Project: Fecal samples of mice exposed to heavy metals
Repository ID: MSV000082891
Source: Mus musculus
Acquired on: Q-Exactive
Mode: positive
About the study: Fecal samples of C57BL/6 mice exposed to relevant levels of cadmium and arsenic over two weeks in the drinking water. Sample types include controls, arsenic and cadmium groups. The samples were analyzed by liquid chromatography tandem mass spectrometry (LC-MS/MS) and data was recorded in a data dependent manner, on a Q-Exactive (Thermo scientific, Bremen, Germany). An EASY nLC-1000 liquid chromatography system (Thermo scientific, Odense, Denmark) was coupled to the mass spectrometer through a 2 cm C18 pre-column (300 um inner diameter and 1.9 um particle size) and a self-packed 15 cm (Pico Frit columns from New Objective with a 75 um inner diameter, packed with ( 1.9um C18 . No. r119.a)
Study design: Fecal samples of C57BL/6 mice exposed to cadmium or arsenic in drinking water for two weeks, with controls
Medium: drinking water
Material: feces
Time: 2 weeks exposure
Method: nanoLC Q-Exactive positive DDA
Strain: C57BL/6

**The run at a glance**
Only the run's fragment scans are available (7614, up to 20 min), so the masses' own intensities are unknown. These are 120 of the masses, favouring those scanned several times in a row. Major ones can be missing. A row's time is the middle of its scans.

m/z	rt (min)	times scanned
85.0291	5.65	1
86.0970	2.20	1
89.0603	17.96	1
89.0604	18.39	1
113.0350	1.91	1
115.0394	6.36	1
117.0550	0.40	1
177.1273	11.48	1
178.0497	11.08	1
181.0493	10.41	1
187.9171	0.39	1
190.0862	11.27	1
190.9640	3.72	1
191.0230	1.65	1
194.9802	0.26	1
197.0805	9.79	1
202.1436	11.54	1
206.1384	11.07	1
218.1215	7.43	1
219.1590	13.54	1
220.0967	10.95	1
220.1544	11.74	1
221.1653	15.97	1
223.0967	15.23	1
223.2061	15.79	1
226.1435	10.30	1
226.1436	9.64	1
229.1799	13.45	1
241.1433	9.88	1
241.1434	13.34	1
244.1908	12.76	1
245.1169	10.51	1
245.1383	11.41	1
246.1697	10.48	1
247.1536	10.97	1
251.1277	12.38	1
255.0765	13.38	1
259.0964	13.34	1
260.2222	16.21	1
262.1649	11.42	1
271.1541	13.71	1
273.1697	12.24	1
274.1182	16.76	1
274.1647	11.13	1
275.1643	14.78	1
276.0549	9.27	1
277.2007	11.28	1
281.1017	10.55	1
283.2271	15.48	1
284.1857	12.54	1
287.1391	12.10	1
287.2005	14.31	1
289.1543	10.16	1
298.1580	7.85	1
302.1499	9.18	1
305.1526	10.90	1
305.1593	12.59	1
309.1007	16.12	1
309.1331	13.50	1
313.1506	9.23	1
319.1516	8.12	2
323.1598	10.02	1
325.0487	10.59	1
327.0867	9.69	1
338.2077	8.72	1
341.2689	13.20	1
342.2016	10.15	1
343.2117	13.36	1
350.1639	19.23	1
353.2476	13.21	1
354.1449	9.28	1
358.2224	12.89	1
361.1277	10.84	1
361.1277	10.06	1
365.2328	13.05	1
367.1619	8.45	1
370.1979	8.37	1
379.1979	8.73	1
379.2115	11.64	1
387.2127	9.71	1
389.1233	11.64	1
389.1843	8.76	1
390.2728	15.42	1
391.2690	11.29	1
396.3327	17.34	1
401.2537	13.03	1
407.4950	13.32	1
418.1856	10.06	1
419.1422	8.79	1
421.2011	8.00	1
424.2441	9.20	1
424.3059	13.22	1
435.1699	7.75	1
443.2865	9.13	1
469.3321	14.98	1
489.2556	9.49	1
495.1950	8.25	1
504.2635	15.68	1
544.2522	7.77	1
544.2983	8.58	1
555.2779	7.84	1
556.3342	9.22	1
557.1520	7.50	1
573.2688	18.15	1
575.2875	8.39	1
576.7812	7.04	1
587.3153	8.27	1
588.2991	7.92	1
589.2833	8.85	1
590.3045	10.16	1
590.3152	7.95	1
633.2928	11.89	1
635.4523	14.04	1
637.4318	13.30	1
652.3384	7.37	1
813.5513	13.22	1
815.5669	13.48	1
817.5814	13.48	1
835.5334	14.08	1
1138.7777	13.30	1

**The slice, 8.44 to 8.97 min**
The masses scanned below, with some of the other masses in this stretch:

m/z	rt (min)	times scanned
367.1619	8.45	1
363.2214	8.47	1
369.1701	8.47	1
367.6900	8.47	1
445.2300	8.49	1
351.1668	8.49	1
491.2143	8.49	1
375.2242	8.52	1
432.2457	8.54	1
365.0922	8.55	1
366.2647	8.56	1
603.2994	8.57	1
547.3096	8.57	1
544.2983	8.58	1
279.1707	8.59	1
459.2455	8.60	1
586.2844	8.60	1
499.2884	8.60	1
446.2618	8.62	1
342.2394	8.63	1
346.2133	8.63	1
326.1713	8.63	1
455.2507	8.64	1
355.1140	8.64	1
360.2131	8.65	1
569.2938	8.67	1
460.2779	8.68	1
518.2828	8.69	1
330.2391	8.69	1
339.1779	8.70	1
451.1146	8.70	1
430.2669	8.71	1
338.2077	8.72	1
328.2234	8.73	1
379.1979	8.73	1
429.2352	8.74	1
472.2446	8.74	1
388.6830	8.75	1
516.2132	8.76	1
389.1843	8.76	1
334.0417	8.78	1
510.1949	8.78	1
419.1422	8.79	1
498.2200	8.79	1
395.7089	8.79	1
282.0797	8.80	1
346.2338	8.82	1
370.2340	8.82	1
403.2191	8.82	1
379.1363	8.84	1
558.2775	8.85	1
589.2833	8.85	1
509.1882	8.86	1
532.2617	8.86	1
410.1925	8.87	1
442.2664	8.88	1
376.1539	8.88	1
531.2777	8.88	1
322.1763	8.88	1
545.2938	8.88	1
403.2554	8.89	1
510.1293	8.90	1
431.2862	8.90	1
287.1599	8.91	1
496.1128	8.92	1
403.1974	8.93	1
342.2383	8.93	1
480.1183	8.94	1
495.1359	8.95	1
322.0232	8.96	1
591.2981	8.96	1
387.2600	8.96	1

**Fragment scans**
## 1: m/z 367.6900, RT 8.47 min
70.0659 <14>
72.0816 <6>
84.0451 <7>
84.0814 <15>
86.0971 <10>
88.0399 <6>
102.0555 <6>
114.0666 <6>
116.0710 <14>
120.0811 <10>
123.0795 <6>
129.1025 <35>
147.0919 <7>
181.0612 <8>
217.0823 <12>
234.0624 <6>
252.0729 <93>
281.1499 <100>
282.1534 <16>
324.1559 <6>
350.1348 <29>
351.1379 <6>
Small ions: 147.0919 C9H11N2+, 120.0811 C8H10N+, 116.0710 C5H10NO2+, 102.0555 C4H8NO2+, 88.0399 C3H6NO2+, 86.0971 C5H12N+, 84.0814 C5H10N+, 84.0451 C4H6NO+, 72.0816 C4H10N+, 70.0659 C4H8N+. No confident formula. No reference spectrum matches.

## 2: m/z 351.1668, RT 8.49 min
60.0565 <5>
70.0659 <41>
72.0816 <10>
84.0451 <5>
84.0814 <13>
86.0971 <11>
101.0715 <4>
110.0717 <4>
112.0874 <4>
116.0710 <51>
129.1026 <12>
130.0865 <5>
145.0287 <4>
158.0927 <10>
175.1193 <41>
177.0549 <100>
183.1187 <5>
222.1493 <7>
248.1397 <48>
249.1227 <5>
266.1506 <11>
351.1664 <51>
Ion C16H23N4O5+, likely [M+H]+ of C16H22N4O5; structure open. Estimated probability 0.92.
Peak formulas, by exact mass:
70.0659 C4H8N+
72.0816 C4H10N+
84.0451 C4H6NO+
84.0814 C5H10N+
86.0971 C5H12N+
112.0874 C5H10N3+
116.0710 C5H10NO2+
129.1026 C6H13N2O+
130.0865 C6H12NO2+
158.0927 C6H12N3O2+
175.1193 C6H15N4O2+
177.0549 C10H9O3+
222.1493 C13H20NO2+
248.1397 C13H18N3O2+
266.1506 C13H20N3O3+
351.1664 precursor

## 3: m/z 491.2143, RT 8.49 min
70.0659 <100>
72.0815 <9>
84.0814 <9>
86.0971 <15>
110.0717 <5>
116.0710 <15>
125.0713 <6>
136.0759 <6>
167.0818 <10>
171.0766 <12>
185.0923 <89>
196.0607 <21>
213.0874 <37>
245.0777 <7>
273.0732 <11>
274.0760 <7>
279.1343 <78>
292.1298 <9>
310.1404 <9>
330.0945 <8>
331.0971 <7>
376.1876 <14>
Ion C23H31N4O8+, likely [M+H]+ of C23H30N4O8; structure open. Estimated probability 0.99. Likely class: Polypeptides.
Structure candidates for C23H30N4O8 [M+H]+, most likely first:
NC(CC(=O)O)C(=O)N1CCCC1C(=O)N1CCCC1C(=O)NC(Cc1ccc(O)cc1)C(=O)O (in silico): 0.19
not listed: 0.81
Peak formulas, by exact mass:
70.0659 C4H8N+
72.0815 C4H10N+
84.0814 C5H10N+
86.0971 C5H12N+
110.0717 C5H8N3+
116.0710 C5H10NO2+
125.0713 C6H9N2O+
136.0759 C8H10NO+
167.0818 C8H11N2O2+
171.0766 C7H11N2O3+
185.0923 C8H13N2O3+
196.0607 C9H10NO4+
213.0874 C9H13N2O4+
245.0777 C9H13N2O6+
273.0732 C10H13N2O7+
279.1343 C14H19N2O4+
292.1298 C14H18N3O4+
310.1404 C14H20N3O5+
330.0945 C12H16N3O8+
331.0971 C21H15O4+
376.1876 C19H26N3O5+

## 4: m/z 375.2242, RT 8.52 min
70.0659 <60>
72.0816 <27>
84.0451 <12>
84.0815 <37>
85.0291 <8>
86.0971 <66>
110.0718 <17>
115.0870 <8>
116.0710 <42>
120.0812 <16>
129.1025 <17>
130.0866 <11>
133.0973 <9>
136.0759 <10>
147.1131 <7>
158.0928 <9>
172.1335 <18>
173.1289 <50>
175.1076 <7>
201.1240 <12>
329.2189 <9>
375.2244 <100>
Ion C16H31N4O6+, likely [M+H]+ of C16H30N4O6; structure open. Estimated probability 0.91.
Peak formulas, by exact mass:
70.0659 C4H8N+
72.0816 C4H10N+
84.0451 C4H6NO+
84.0815 C5H10N+
85.0291 C4H5O2+
86.0971 C5H12N+
110.0718 C5H8N3+
115.0870 C5H11N2O+
116.0710 C5H10NO2+
120.0812 C8H10N+
129.1025 C6H13N2O+
130.0866 C6H12NO2+
133.0973 C5H13N2O2+
136.0759 C8H10NO+
147.1131 C6H15N2O2+
158.0928 C6H12N3O2+
172.1335 C9H18NO2+
173.1289 C8H17N2O2+
175.1076 C7H15N2O3+
201.1240 C9H17N2O3+
329.2189 C15H29N4O4+
375.2244 precursor

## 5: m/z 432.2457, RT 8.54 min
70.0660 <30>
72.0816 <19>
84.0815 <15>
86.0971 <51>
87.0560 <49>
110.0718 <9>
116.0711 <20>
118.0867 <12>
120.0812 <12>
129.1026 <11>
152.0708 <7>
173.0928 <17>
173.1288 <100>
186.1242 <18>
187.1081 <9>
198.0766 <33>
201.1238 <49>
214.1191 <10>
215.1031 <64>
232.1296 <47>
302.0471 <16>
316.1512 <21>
Ion C18H34N5O7+, likely [M+H]+ of C18H33N5O7; structure open. Estimated probability 0.97.
Structure candidates for C18H33N5O7 [M+H]+, most likely first:
CC(C)CC(NC(=O)C(N)CO)C(=O)NC(CC(N)=O)C(=O)NC(C(=O)O)C(C)C (in silico): 0.09
CCC(C)C(NC(=O)C(N)CO)C(=O)NC(CC(N)=O)C(=O)NC(C(=O)O)C(C)C (in silico): 0.03
not listed: 0.88
Peak formulas, by exact mass:
70.0660 C4H8N+
72.0816 C4H10N+
84.0815 C5H10N+
86.0971 C5H12N+
87.0560 C3H7N2O+
110.0718 C5H8N3+
116.0711 C5H10NO2+
118.0867 C5H12NO2+
120.0812 C8H10N+
129.1026 C6H13N2O+
152.0708 C8H10NO2+
173.0928 C7H13N2O3+
173.1288 C8H17N2O2+
186.1242 C8H16N3O2+
187.1081 C8H15N2O3+
198.0766 C9H12NO4+
201.1238 C9H17N2O3+
214.1191 C9H16N3O3+
215.1031 C9H15N2O4+
232.1296 C9H18N3O4+
316.1512 C13H22N3O6+

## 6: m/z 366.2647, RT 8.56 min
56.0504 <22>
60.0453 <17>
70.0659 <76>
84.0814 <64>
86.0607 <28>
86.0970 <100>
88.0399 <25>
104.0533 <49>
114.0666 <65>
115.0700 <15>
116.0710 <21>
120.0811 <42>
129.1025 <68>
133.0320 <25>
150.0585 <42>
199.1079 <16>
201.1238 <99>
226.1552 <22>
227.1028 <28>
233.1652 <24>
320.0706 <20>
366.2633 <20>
Ion formula probably C21H36NO4+.

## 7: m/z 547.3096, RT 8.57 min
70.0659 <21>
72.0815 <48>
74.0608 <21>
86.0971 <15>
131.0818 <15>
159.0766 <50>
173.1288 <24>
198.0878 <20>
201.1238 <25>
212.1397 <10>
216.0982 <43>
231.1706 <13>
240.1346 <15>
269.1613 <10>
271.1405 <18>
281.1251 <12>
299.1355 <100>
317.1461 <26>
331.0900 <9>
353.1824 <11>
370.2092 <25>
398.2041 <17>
Ion C23H43N6O9+, likely [M+H]+ of C23H42N6O9; structure open. Estimated probability 0.98. Likely class: Polypeptides.
Peak formulas, by exact mass:
70.0659 C4H8N+
72.0815 C4H10N+
74.0608 C3H8NO+
86.0971 C5H12N+
131.0818 C5H11N2O2+
159.0766 C6H11N2O3+
173.1288 C8H17N2O2+
198.0878 C8H12N3O3+
201.1238 C9H17N2O3+
212.1397 C10H18N3O2+
216.0982 C8H14N3O4+
231.1706 C11H23N2O3+
240.1346 C11H18N3O3+
317.1461 C12H21N4O6+
331.0900 C11H15N4O8+
398.2041 C17H28N5O6+

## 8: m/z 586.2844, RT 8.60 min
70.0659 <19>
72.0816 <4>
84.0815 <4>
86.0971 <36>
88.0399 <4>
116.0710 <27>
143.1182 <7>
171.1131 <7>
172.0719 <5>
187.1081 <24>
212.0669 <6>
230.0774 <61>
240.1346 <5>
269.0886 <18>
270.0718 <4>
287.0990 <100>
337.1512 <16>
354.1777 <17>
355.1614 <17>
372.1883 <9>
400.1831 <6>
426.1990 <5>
Ion C24H40N7O10+, likely [M+H]+ of C24H39N7O10; structure open. Estimated probability 0.99. Likely class: Polypeptides.
Peak formulas, by exact mass:
70.0659 C4H8N+
72.0816 C4H10N+
84.0815 C5H10N+
86.0971 C5H12N+
88.0399 C3H6NO2+
116.0710 C5H10NO2+
143.1182 C7H15N2O+
171.1131 C8H15N2O2+
172.0719 C6H10N3O3+
187.1081 C8H15N2O3+
212.0669 C8H10N3O4+
230.0774 C8H12N3O5+
240.1346 C11H18N3O3+
400.1831 C16H26N5O7+
426.1990 C18H28N5O7+

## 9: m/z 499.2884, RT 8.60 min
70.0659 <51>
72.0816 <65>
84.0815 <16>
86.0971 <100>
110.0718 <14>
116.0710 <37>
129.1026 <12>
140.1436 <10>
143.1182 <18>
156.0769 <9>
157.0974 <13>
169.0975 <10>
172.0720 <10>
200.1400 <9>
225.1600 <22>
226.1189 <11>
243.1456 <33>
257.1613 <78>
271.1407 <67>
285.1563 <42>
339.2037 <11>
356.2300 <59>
Ion C22H39N6O7+, likely [M+H]+ of C22H38N6O7; structure open. Estimated probability 0.99.
Peak formulas, by exact mass:
70.0659 C4H8N+
72.0816 C4H10N+
84.0815 C5H10N+
86.0971 C5H12N+
110.0718 C5H8N3+
116.0710 C5H10NO2+
129.1026 C6H13N2O+
140.1436 C9H18N+
143.1182 C7H15N2O+
156.0769 C6H10N3O2+
157.0974 C7H13N2O2+
169.0975 C8H13N2O2+
172.0720 C6H10N3O3+
200.1400 C9H18N3O2+
225.1600 C12H21N2O2+
226.1189 C10H16N3O3+
243.1456 C10H19N4O3+
257.1613 C11H21N4O3+
271.1407 C11H19N4O4+
285.1563 C12H21N4O4+
339.2037 C16H27N4O4+
356.2300 C16H30N5O4+

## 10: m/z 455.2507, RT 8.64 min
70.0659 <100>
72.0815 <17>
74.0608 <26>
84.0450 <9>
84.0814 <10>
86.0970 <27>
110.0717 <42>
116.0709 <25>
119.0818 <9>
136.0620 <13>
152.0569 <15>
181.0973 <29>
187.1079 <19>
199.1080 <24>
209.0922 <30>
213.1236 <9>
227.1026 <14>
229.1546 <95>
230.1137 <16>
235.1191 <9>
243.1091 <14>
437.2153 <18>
Ion C21H35N4O7+, likely [M+H]+ of C21H34N4O7; structure open. Estimated probability 0.94. Likely class: Polypeptides.
Peak formulas, by exact mass:
70.0659 C4H8N+
72.0815 C4H10N+
74.0608 C3H8NO+
84.0450 C4H6NO+
84.0814 C5H10N+
86.0970 C5H12N+
110.0717 C5H8N3+
116.0709 C5H10NO2+
119.0818 C4H11N2O2+
136.0620 C4H10NO4+
152.0569 C4H10NO5+
181.0973 C9H13N2O2+
187.1079 C8H15N2O3+
199.1080 C9H15N2O3+
209.0922 C10H13N2O3+
213.1236 C10H17N2O3+
227.1026 C10H15N2O4+
229.1546 C11H21N2O3+
230.1137 C9H16N3O4+
243.1091 C9H15N4O4+
437.2153 C21H31N3O7+•

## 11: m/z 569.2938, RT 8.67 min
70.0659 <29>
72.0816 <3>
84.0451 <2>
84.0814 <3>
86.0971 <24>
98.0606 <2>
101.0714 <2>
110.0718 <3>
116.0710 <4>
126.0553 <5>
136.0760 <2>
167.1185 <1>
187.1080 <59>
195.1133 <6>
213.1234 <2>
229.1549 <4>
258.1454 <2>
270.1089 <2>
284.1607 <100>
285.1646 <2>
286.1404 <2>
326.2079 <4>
Ion C25H41N6O9+, likely [M+H]+ of C25H40N6O9; structure open. Estimated probability 0.97. Likely class: Polypeptides.
Peak formulas, by exact mass:
70.0659 C4H8N+
86.0971 C5H12N+
126.0553 C6H8NO2+
187.1080 C8H15N2O3+
195.1133 C10H15N2O2+
229.1549 C11H21N2O3+
284.1607 C13H22N3O4+

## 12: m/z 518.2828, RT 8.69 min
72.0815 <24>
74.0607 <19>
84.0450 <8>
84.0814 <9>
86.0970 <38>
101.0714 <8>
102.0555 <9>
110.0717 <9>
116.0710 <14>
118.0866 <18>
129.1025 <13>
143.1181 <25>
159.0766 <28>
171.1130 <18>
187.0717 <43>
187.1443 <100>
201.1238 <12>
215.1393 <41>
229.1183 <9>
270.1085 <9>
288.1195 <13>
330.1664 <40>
Ion C22H40N5O9+, likely [M+H]+ of C22H39N5O9; structure open. Estimated probability 0.99.
Peak formulas, by exact mass:
72.0815 C4H10N+
74.0607 C3H8NO+
84.0450 C4H6NO+
84.0814 C5H10N+
86.0970 C5H12N+
101.0714 C4H9N2O+
102.0555 C4H8NO2+
110.0717 C5H8N3+
116.0710 C5H10NO2+
118.0866 C5H12NO2+
129.1025 C6H13N2O+
143.1181 C7H15N2O+
159.0766 C6H11N2O3+
171.1130 C8H15N2O2+
187.0717 C7H11N2O4+
187.1443 C9H19N2O2+
201.1238 C9H17N2O3+
215.1393 C10H19N2O3+
229.1183 C10H17N2O4+
270.1085 C11H16N3O5+
288.1195 C11H18N3O6+
330.1664 C14H24N3O6+

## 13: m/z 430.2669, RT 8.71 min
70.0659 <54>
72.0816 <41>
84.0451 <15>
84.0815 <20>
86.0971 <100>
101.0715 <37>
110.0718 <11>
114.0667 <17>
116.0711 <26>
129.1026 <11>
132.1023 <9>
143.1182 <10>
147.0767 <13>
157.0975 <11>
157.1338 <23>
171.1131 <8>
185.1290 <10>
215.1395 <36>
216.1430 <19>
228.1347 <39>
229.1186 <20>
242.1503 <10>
Ion C19H36N5O6+, likely [M+H]+ of C19H35N5O6; structure open. Estimated probability 0.94.
Peak formulas, by exact mass:
70.0659 C4H8N+
72.0816 C4H10N+
84.0451 C4H6NO+
84.0815 C5H10N+
86.0971 C5H12N+
101.0715 C4H9N2O+
110.0718 C5H8N3+
114.0667 C4H8N3O+
116.0711 C5H10NO2+
129.1026 C6H13N2O+
132.1023 C6H14NO2+
143.1182 C7H15N2O+
147.0767 C5H11N2O3+
157.0975 C7H13N2O2+
157.1338 C8H17N2O+
171.1131 C8H15N2O2+
185.1290 C9H17N2O2+
215.1395 C10H19N2O3+
228.1347 C10H18N3O3+
229.1186 C10H17N2O4+
242.1503 C11H20N3O3+

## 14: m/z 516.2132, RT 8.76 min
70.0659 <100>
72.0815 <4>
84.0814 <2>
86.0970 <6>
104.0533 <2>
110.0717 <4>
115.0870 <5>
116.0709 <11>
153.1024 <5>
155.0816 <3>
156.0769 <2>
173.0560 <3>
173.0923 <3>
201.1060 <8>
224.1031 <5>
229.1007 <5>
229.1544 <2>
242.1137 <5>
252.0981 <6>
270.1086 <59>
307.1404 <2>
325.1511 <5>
Ion C21H34N5O8S+, likely [M+H]+ of C21H33N5O8S; structure open. Estimated probability 0.95. Likely class: Polypeptides.
Peak formulas, by exact mass:
70.0659 C4H8N+
86.0970 C5H12N+
115.0870 C5H11N2O+
116.0709 C5H10NO2+
153.1024 C8H13N2O+
201.1060 C9H17N2OS+
224.1031 C10H14N3O3+
229.1007 C10H17N2O2S+
242.1137 C10H16N3O4+
252.0981 C11H14N3O4+

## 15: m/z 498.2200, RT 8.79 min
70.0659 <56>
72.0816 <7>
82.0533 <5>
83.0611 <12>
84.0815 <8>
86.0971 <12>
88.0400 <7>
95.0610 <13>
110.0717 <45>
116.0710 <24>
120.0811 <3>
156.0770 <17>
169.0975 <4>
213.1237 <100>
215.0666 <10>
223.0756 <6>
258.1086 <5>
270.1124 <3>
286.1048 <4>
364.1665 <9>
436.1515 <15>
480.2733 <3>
Ion C21H32N5O9+, likely [M+H]+ of C21H31N5O9; structure open. Estimated probability 0.96. Likely class: Polypeptides.
Structure candidates for C21H31N5O9 [M+H]+, most likely first:
CC(=O)NCC(=O)NC(CC(=O)O)C(=O)NC(C)C(=O)N1CCCC1C(=O)N1CCCC1C(=O)O (in silico): 0.11
not listed: 0.89
Peak formulas, by exact mass:
70.0659 C4H8N+
72.0816 C4H10N+
83.0611 C4H7N2+
84.0815 C5H10N+
86.0971 C5H12N+
88.0400 C3H6NO2+
95.0610 C5H7N2+
110.0717 C5H8N3+
116.0710 C5H10NO2+
156.0770 C6H10N3O2+
169.0975 C8H13N2O2+
213.1237 C10H17N2O3+
215.0666 C8H11N2O5+
223.0756 C15H11O2+
258.1086 C10H16N3O5+
286.1048 C11H16N3O6+
436.1515 C20H24N2O9+•

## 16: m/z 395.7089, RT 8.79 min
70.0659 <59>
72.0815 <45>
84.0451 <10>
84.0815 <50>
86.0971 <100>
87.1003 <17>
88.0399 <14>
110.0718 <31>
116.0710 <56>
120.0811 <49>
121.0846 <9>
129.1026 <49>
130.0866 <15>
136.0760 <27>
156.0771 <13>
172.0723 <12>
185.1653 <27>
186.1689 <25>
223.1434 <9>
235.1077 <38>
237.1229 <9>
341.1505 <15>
Small ions: 156.0771 C6H10N3O2+, 120.0811 C8H10N+, 116.0710 C5H10NO2+, 88.0399 C3H6NO2+, 86.0971 C5H12N+, 84.0815 C5H10N+, 84.0451 C4H6NO+, 72.0815 C4H10N+, 70.0659 C4H8N+. No confident formula. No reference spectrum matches.

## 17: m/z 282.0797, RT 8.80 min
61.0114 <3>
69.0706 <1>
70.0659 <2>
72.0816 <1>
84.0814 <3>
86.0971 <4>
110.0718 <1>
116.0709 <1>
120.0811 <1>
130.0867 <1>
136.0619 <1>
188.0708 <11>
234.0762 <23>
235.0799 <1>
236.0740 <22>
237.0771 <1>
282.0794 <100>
Ion formula probably C13H16NO4S+. Estimated probability 0.58.
Peak formulas, by exact mass:
61.0114 C2H5S+
70.0659 C4H8N+
84.0814 C5H10N+
86.0971 C5H12N+
116.0709 C5H10NO2+
188.0708 C11H10NO2+
234.0762 C12H12NO4+
236.0740 C12H14NO2S+
282.0794 precursor

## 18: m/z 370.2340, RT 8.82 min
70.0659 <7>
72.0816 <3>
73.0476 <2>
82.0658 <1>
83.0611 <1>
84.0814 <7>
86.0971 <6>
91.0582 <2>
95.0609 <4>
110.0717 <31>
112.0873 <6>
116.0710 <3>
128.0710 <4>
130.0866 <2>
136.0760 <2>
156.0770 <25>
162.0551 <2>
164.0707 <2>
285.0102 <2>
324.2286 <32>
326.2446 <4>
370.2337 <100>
Ion formula probably C18H32N3O5+. Estimated probability 0.84.
Peak formulas, by exact mass:
70.0659 C4H8N+
72.0816 C4H10N+
82.0658 C5H8N+
83.0611 C4H7N2+
84.0814 C5H10N+
86.0971 C5H12N+
95.0609 C5H7N2+
110.0717 C5H8N3+
112.0873 C5H10N3+
116.0710 C5H10NO2+
128.0710 C6H10NO2+
130.0866 C6H12NO2+
136.0760 C8H10NO+
156.0770 C6H10N3O2+
162.0551 C9H8NO2+
164.0707 C9H10NO2+
324.2286 C17H30N3O3+
326.2446 C17H32N3O3+
370.2337 precursor

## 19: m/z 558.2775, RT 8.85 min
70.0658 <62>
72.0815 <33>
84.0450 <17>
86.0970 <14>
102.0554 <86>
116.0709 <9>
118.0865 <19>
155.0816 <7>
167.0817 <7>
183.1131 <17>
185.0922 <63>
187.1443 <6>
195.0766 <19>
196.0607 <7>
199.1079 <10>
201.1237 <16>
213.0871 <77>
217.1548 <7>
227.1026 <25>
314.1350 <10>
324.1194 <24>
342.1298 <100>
Ion C24H40N5O10+, likely [M+H]+ of C24H39N5O10; structure open. Estimated probability 1.00. Likely class: Polypeptides.
Structure candidates for C24H39N5O10 [M+H]+, most likely first:
CC(C)C(NC(=O)C(NC(=O)C(CCC(=O)O)NC(=O)C1CCCN1C(=O)C(N)CC(=O)O)C(C)C)C(=O)O (in silico): 0.17
not listed: 0.83
Peak formulas, by exact mass:
70.0658 C4H8N+
72.0815 C4H10N+
84.0450 C4H6NO+
86.0970 C5H12N+
102.0554 C4H8NO2+
116.0709 C5H10NO2+
118.0865 C5H12NO2+
155.0816 C7H11N2O2+
167.0817 C8H11N2O2+
183.1131 C9H15N2O2+
185.0922 C8H13N2O3+
187.1443 C9H19N2O2+
195.0766 C9H11N2O3+
196.0607 C9H10NO4+
199.1079 C9H15N2O3+
201.1237 C9H17N2O3+
213.0871 C9H13N2O4+
217.1548 C10H21N2O3+
227.1026 C10H15N2O4+
314.1350 C13H20N3O6+
324.1194 C14H18N3O6+
342.1298 C14H20N3O7+

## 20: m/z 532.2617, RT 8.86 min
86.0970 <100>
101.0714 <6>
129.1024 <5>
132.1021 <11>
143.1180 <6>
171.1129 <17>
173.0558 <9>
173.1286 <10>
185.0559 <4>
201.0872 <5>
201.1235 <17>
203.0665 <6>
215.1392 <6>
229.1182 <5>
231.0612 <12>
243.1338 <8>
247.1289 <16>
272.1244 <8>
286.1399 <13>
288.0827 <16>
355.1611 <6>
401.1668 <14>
Ion C22H38N5O10+, likely [M+H]+ of C22H37N5O10; structure open. Estimated probability 0.99. Likely class: Polypeptides.
Peak formulas, by exact mass:
86.0970 C5H12N+
101.0714 C4H9N2O+
129.1024 C6H13N2O+
132.1021 C6H14NO2+
143.1180 C7H15N2O+
171.1129 C8H15N2O2+
173.0558 C6H9N2O4+
173.1286 C8H17N2O2+
185.0559 C7H9N2O4+
201.0872 C8H13N2O4+
201.1235 C9H17N2O3+
203.0665 C7H11N2O5+
215.1392 C10H19N2O3+
231.0612 C8H11N2O6+
247.1289 C10H19N2O5+
272.1244 C11H18N3O5+
286.1399 C12H20N3O5+
401.1668 C16H25N4O8+

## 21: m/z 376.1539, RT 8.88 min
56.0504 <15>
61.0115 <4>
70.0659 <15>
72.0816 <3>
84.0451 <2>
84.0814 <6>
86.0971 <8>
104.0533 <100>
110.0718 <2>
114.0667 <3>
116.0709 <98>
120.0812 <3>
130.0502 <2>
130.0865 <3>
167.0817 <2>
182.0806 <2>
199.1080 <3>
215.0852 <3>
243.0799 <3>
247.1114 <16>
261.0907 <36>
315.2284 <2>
Ion C15H26N3O6S+, likely [M+H]+ of C15H25N3O6S; structure open. Estimated probability 0.97. Likely class: Carboxylic acids and derivatives.
Structure candidates for C15H25N3O6S [M+H]+, most likely first:
Glu-Met-Pro, CSCCC(NC(=O)C(N)CCC(=O)O)C(=O)N1CCCC1C(=O)O: 0.51
not listed: 0.49
Peak formulas, by exact mass:
56.0504 C3H6N+
70.0659 C4H8N+
84.0814 C5H10N+
86.0971 C5H12N+
104.0533 C4H10NS+
116.0709 C5H10NO2+
247.1114 C10H19N2O3S+
261.0907 C10H17N2O4S+

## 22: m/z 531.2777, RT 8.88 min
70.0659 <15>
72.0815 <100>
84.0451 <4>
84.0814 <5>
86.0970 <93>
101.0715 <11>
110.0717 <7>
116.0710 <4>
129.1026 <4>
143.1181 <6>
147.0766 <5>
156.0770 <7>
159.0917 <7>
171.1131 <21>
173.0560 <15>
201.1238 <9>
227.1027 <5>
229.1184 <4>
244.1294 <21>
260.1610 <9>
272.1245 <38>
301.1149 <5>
Ion C22H39N6O9+, likely [M+H]+ of C22H38N6O9; structure open. Estimated probability 0.93. Likely class: Carboxylic acids and derivatives.
Peak formulas, by exact mass:
70.0659 C4H8N+
72.0815 C4H10N+
84.0451 C4H6NO+
84.0814 C5H10N+
86.0970 C5H12N+
101.0715 C4H9N2O+
110.0717 C5H8N3+
116.0710 C5H10NO2+
143.1181 C7H15N2O+
147.0766 C5H11N2O3+
156.0770 C6H10N3O2+
159.0917 C10H11N2+
171.1131 C8H15N2O2+
173.0560 C6H9N2O4+
201.1238 C9H17N2O3+
227.1027 C10H15N2O4+
244.1294 C10H18N3O4+
260.1610 C11H22N3O4+
272.1245 C11H18N3O5+
301.1149 C11H17N4O6+

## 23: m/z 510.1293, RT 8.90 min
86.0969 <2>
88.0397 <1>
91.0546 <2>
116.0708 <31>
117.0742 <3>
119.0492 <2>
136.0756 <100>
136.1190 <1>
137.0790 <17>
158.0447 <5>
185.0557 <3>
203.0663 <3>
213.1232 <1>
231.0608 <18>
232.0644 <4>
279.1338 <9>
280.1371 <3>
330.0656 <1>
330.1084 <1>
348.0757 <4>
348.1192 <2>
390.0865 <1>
Small ions: 116.0708 C5H10NO2+. No confident formula. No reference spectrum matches.

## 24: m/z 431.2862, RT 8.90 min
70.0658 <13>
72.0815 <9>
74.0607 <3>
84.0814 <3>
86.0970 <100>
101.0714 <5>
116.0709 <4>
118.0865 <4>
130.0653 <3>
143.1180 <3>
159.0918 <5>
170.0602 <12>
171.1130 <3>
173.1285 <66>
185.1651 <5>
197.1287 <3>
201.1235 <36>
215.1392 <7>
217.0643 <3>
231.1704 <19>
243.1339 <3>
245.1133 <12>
Ion C20H39N4O6+, likely [M+H]+ of C20H38N4O6; structure open. Estimated probability 0.93.
Peak formulas, by exact mass:
70.0658 C4H8N+
72.0815 C4H10N+
86.0970 C5H12N+
101.0714 C4H9N2O+
116.0709 C5H10NO2+
159.0918 C10H11N2+
170.0602 C11H8NO+
173.1285 C8H17N2O2+
185.1651 C10H21N2O+
201.1235 C9H17N2O3+
215.1392 C10H19N2O3+
231.1704 C11H23N2O3+
245.1133 C10H17N2O5+

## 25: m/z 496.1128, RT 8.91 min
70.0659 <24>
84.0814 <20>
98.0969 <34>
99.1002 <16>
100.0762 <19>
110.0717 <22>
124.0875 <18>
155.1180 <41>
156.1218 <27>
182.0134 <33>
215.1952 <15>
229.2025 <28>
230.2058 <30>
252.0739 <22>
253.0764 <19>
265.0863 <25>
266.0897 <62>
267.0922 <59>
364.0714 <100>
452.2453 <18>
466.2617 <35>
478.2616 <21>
Neutral losses: C5H8O4 to 364.0714. Small ions: 100.0762 C5H10NO+, 98.0969 C6H12N+, 84.0814 C5H10N+, 70.0659 C4H8N+. No confident formula. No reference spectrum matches.

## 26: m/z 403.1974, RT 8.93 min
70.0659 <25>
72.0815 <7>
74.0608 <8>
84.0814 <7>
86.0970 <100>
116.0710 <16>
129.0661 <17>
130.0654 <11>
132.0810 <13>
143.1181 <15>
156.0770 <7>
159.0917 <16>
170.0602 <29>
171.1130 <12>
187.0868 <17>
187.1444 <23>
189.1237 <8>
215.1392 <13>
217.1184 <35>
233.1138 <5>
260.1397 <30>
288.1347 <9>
Tentatively CC(O)C(NC(=O)C(N)Cc1c[nH]c2ccccc12)C(=O)N1CCCC1C(=O)O or a related isomer (C20H26N4O5, [M+H]+). Estimated probability 0.52. Likely class: Carboxylic acids and derivatives.
Structure candidates for C20H26N4O5 [M+H]+, most likely first:
CC(O)C(NC(=O)C(N)Cc1c[nH]c2ccccc12)C(=O)N1CCCC1C(=O)O: 0.39
CC(O)C(NC(=O)C1CCCN1C(=O)C(N)Cc1c[nH]c2ccccc12)C(=O)O: 0.04
CC(O)C(NC(=O)C(Cc1c[nH]c2ccccc12)NC(=O)C1CCCN1)C(=O)O: 0.04
not listed: 0.53
Peak formulas, by exact mass:
70.0659 C4H8N+
72.0815 C4H10N+
74.0608 C3H8NO+
84.0814 C5H10N+
86.0970 C5H12N+
116.0710 C5H10NO2+
129.0661 C5H9N2O2+
130.0654 C9H8N+
132.0810 C9H10N+
143.1181 C7H15N2O+
156.0770 C6H10N3O2+
159.0917 C10H11N2+
170.0602 C11H8NO+
171.1130 C8H15N2O2+
187.0868 C11H11N2O+
187.1444 C9H19N2O2+
189.1237 C8H17N2O3+
215.1392 C10H19N2O3+
217.1184 C9H17N2O4+
233.1138 C9H17N2O5+
260.1397 C14H18N3O2+
288.1347 C15H18N3O3+

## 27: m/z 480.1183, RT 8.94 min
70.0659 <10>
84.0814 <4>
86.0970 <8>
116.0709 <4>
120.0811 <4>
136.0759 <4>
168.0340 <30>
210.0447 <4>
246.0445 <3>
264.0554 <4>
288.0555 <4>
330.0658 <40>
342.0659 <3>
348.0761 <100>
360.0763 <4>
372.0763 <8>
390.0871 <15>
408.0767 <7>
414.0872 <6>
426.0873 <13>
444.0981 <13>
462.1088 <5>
Ion formula probably C19H22N5O8S+. Estimated probability 0.51.
Peak formulas, by exact mass:
70.0659 C4H8N+
84.0814 C5H10N+
86.0970 C5H12N+
136.0759 C8H10NO+
414.0872 C18H16N5O5S+
426.0873 C19H16N5O5S+
444.0981 C19H18N5O6S+
462.1088 C19H20N5O7S+

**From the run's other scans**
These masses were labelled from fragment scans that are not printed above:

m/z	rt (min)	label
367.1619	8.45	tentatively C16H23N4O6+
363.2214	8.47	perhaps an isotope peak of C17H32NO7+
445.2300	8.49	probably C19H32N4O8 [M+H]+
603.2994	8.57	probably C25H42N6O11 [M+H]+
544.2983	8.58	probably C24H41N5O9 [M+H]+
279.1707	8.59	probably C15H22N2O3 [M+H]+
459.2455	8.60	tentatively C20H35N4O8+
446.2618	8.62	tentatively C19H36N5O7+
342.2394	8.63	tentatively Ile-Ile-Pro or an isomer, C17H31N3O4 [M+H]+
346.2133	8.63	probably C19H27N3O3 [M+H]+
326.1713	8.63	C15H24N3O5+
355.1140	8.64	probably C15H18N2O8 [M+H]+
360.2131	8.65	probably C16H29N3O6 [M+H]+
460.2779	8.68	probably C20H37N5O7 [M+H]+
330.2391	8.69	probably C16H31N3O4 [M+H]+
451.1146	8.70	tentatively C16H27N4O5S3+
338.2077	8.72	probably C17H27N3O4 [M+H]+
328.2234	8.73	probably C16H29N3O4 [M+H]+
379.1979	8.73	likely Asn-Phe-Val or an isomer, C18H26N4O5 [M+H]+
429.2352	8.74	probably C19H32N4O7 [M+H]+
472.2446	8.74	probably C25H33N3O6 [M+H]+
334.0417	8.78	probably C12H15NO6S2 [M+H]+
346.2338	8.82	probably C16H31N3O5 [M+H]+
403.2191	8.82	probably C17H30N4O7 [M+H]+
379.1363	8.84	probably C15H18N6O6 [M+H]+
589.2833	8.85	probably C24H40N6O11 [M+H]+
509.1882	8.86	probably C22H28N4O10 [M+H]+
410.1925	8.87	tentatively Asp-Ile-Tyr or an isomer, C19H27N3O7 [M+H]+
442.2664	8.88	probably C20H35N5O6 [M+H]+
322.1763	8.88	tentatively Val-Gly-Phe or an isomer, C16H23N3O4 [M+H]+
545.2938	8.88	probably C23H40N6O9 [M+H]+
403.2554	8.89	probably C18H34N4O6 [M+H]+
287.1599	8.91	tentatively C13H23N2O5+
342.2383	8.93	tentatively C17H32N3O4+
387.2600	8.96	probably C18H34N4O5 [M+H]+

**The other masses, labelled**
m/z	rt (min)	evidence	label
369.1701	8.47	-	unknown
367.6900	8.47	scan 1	unknown
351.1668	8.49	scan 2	probably C16H22N4O5 [M+H]+
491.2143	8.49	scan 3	probably C23H30N4O8 [M+H]+
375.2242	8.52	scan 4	probably C16H30N4O6 [M+H]+
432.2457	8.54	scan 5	probably C18H33N5O7 [M+H]+
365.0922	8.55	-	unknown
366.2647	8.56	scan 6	tentatively C21H36NO4+
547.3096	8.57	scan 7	probably C23H42N6O9 [M+H]+
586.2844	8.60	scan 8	probably C24H39N7O10 [M+H]+
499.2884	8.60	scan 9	probably C22H38N6O7 [M+H]+
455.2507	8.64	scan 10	probably C21H34N4O7 [M+H]+
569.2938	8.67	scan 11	probably C25H40N6O9 [M+H]+
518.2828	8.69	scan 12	probably C22H39N5O9 [M+H]+
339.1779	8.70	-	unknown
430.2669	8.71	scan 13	probably C19H35N5O6 [M+H]+
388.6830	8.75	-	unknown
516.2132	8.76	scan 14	probably C21H33N5O8S [M+H]+
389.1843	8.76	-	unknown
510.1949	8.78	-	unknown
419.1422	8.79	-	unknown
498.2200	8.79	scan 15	probably C21H31N5O9 [M+H]+
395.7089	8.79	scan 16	unknown
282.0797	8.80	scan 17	tentatively C13H16NO4S+
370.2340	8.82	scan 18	tentatively C18H32N3O5+
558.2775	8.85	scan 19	probably C24H39N5O10 [M+H]+
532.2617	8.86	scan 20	probably C22H37N5O10 [M+H]+
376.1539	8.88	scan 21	probably C15H25N3O6S [M+H]+
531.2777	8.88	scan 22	probably C22H38N6O9 [M+H]+
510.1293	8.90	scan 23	unknown
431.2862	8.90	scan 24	probably C20H38N4O6 [M+H]+
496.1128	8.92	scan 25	unknown
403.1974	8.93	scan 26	tentatively CC(O)C(NC(=O)C(N)Cc1c[nH]c2ccccc12)C(=O)N1CCCC1C(=O)O or an isomer, C20H26N4O5 [M+H]+
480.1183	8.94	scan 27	tentatively C19H22N5O8S+
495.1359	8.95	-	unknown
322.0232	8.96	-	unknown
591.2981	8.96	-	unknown